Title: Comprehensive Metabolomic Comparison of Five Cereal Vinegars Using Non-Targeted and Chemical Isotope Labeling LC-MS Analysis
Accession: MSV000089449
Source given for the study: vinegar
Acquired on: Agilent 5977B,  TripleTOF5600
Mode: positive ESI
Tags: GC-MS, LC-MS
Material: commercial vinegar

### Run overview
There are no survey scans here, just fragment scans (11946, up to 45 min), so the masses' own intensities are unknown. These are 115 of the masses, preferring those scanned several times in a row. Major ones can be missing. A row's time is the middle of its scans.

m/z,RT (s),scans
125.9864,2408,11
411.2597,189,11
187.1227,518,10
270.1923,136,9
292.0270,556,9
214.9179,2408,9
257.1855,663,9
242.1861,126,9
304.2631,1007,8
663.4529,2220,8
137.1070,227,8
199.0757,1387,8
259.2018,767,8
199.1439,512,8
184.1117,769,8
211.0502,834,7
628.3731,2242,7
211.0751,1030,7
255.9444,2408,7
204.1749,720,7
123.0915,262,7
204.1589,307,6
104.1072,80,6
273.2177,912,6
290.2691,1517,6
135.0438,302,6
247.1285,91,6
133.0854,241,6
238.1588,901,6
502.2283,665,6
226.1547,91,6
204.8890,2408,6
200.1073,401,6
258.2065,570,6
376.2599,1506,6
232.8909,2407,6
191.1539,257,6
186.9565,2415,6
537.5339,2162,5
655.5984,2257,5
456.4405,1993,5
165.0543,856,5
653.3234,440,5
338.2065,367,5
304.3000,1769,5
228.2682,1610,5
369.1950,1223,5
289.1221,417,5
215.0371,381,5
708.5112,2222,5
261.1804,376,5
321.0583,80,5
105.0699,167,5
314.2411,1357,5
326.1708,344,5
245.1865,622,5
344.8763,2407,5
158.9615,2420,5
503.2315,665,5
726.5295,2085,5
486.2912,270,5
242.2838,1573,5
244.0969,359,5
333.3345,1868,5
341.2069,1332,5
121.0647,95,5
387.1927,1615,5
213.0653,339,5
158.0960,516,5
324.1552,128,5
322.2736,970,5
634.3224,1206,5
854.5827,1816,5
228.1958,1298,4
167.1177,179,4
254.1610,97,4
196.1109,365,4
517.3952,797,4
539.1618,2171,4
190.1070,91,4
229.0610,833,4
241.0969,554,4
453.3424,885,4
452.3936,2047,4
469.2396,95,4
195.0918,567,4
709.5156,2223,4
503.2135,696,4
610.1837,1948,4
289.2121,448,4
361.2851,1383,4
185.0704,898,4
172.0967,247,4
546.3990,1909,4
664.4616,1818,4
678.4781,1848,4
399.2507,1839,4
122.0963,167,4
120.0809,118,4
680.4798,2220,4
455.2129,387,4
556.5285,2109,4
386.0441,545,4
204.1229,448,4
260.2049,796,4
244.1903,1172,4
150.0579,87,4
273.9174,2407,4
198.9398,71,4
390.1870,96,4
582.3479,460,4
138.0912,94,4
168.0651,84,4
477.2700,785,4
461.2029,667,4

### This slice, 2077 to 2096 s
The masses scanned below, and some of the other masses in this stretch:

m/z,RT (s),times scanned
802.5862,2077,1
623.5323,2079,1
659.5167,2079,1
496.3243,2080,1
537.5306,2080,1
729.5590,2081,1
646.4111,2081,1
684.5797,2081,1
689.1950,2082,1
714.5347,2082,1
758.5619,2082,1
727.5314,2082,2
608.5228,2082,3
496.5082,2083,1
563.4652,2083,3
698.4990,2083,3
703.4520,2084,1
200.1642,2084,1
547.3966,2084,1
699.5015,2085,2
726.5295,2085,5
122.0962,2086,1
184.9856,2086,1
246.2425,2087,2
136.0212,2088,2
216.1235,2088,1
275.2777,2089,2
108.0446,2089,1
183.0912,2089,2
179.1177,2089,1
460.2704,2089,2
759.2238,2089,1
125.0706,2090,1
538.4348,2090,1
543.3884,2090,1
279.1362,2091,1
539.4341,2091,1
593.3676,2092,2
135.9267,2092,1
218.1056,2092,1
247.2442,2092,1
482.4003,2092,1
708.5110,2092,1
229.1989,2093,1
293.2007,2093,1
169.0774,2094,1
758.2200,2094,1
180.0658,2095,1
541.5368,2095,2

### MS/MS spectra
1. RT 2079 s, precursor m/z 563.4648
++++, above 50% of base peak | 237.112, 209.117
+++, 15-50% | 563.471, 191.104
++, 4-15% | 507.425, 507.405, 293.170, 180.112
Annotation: Likely formula C35H62O5 ([M+H]+, ion C35H63O5+).
Assigned peaks: 209.117 C12H17O3+; 237.112 C13H17O4+; 507.405 C31H55O5+ (loss of C4H8); 563.471 precursor

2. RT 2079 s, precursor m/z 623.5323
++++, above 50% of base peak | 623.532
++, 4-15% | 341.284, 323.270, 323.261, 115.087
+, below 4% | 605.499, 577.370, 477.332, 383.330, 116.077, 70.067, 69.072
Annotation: Small ions: 115.087 C5H11N2O+. Ranked ion formulas (unconfirmed): C37H71N2O5+ 0.19. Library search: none.

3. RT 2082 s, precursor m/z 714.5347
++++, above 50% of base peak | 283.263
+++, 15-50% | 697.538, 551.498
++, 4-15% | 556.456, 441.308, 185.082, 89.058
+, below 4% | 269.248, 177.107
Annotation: Tentative composition C36H76NO12+.
Ranked candidates for C36H72O12 [M+NH4]+: 0.16 CCCCCCCCCCCCCCCC(=O)OCCOCCOCCOCCOCCOCCOCCOCCOCCOCCO; 0.84 none of these
Assigned peaks: 185.082 C9H13O4+; 283.263 C18H35O2+; 441.308 C21H45O9+

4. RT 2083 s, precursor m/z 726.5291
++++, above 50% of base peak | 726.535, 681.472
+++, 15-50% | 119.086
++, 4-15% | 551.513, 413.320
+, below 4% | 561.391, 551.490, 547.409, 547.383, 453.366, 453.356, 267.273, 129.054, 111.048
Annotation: Mass differences fit C2H7N to 681.472. Small ions: 119.086 C9H11+. No confident formula. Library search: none.

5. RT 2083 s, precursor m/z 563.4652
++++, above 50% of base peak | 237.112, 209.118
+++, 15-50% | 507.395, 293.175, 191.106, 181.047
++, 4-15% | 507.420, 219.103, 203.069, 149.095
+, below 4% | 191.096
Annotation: Tentative composition C35H63O5+.
Assigned peaks: 191.106 C12H15O2+; 209.118 C12H17O3+; 219.103 C13H15O3+; 237.112 C13H17O4+; 293.175 C17H25O4+

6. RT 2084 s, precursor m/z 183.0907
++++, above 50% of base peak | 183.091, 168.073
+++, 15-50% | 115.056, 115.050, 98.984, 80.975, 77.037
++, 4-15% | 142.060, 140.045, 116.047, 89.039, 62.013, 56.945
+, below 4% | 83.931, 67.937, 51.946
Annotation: Small ions: 89.039 C7H5+. No confident formula. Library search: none.

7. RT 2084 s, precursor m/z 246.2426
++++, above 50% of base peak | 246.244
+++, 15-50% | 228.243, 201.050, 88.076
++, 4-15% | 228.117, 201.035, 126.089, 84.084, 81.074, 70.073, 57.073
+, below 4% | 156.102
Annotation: Tentative composition C14H32NO2+.

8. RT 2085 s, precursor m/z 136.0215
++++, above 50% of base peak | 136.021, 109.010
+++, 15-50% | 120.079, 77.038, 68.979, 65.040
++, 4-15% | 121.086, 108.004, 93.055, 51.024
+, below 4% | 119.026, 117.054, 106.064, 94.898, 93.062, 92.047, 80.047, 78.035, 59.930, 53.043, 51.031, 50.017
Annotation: The ion is C7H6NS+.
Assigned peaks: 68.979 C3HS+ (loss of C4H5N); 77.038 C6H5+ (loss of CHNS); 109.010 C6H5S+ (loss of HCN); 136.021 precursor

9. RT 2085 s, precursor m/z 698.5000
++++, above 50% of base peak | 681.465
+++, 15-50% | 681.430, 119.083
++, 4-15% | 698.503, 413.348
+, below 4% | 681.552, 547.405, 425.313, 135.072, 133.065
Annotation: Tentative composition C42H68NO7+.

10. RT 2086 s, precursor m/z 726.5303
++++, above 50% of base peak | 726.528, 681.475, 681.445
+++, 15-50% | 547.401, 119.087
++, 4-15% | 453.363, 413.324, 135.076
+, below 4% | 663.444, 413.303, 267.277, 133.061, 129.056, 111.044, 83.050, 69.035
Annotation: Mass differences fit C2H7N to 681.475. Small ions: 119.087 C9H11+. No confident formula. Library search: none.

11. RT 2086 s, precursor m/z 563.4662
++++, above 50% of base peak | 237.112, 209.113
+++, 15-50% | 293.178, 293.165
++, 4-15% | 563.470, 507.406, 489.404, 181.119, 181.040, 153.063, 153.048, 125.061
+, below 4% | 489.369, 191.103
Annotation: The ion is C35H63O5+. This scan alone may not settle the call.

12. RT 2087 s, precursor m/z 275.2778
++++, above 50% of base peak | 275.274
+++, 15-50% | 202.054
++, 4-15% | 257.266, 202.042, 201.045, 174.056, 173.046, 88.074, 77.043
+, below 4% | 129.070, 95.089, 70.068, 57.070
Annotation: Small ions: 57.070 C4H9+. No confident formula. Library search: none.

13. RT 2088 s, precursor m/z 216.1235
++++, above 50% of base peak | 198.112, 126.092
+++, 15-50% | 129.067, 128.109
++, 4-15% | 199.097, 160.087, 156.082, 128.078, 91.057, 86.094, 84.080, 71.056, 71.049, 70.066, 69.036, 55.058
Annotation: Tentative composition C10H18NO4+. This spectrum alone may not be enough to confirm it.
Assigned peaks: 70.066 C4H8N+; 71.049 C4H7O+; 84.080 C5H10N+; 126.092 C7H12NO+ (loss of C3H6O3); 198.112 C10H16NO3+ (loss of H2O); 199.097 C10H15O4+ (loss of NH3)

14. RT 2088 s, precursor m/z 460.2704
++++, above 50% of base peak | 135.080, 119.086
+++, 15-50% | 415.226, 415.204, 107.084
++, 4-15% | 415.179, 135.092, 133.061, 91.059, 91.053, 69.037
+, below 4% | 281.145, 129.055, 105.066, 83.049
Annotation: Small ions: 119.086 C9H11+. No confident formula. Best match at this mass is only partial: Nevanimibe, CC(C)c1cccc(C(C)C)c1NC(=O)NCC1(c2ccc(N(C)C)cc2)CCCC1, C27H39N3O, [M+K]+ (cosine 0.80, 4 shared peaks).

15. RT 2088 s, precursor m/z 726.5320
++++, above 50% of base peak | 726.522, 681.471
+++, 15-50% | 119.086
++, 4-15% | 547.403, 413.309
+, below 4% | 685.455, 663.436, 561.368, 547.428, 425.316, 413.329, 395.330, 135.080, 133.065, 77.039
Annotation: Small ions: 119.086 C9H11+. Ranked ion formulas (unconfirmed): C44H72NO7+ 0.13. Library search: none.

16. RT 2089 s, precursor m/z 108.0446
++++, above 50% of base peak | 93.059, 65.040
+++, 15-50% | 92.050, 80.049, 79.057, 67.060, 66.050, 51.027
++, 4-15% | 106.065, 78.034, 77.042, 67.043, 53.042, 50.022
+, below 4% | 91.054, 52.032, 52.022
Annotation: Likely formula C6H5NO ([M+H]+, ion C6H6NO+). Some main peaks are unassigned, so the spectrum may be mixed.

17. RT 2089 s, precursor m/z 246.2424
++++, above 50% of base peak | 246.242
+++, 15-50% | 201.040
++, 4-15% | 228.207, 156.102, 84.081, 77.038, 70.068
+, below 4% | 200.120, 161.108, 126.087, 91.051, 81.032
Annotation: Tentative composition C14H32NO2+.

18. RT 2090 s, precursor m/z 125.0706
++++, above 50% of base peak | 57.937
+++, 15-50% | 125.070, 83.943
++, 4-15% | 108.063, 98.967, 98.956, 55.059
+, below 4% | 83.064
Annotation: Tentative composition C6H9N2O+. This ion alone may not settle the call. Some main peaks are unassigned, so the spectrum may be mixed.

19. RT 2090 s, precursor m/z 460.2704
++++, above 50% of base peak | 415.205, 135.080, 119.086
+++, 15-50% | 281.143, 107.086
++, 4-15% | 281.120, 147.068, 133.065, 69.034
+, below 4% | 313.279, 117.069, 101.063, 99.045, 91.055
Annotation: Small ions: 119.086 C9H11+, 107.086 C8H11+. No confident formula. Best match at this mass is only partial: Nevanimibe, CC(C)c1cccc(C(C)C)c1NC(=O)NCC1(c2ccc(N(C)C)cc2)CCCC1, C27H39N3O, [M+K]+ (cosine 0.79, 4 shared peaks).

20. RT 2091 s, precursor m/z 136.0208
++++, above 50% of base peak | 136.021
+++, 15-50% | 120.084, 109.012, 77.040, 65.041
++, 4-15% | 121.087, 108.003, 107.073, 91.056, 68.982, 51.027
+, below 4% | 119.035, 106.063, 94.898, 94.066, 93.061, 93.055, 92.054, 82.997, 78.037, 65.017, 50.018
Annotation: The ion is C7H6NS+. This scan alone may not settle the call.

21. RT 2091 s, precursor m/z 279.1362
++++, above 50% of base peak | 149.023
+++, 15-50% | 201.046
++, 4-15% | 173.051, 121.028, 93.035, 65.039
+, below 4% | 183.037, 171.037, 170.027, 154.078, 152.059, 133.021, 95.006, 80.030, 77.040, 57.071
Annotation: Small ions: 65.039 C5H5+. Ranked ion formulas (unconfirmed): C11H23N2O4S+ 0.08. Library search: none.

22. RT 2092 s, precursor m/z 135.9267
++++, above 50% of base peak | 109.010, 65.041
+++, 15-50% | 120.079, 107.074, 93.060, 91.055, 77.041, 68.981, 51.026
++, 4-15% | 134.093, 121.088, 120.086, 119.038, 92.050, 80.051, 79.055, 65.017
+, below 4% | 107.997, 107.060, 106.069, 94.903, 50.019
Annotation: No confident formula. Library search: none.

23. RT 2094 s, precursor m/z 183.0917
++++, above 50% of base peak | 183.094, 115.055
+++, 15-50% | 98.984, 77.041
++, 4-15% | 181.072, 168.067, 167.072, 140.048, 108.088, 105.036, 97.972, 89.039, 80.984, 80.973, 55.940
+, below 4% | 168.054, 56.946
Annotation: Likely formula C12H10N2 ([M+H]+, ion C12H11N2+).

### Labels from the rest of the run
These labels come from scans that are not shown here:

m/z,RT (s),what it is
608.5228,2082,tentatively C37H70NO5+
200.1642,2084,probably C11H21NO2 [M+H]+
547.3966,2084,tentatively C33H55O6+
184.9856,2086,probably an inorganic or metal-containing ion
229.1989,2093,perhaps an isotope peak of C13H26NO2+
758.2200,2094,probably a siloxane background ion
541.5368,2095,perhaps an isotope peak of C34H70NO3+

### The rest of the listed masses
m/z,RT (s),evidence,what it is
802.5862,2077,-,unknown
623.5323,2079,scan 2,unknown
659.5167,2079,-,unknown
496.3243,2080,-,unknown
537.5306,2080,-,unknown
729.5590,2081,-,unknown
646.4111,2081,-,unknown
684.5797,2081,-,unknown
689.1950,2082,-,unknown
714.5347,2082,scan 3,tentatively C36H76NO12+
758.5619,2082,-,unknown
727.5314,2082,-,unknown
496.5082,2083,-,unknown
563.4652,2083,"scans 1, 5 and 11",probably C35H62O5 [M+H]+
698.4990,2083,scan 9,tentatively C42H68NO7+
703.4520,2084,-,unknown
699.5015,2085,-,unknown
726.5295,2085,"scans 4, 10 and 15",unknown
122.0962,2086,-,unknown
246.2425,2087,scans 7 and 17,tentatively C14H32NO2+
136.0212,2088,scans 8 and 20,C7H6NS+
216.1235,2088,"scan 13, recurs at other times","tentatively C10H18NO4+ (perhaps background, or a peak's tail)"
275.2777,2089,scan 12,unknown
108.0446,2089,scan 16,probably C6H5NO [M+H]+ (the spectrum may be mixed)
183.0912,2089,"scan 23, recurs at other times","probably C12H10N2 [M+H]+ (perhaps background, or a peak's tail)"
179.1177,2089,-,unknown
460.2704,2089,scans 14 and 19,unknown
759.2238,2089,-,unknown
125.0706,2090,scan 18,tentatively C6H9N2O+ (the spectrum may be mixed)
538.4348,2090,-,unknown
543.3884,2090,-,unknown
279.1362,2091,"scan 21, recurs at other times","unknown (perhaps background, or a peak's tail)"
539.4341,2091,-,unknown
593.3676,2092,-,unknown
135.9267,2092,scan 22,unknown
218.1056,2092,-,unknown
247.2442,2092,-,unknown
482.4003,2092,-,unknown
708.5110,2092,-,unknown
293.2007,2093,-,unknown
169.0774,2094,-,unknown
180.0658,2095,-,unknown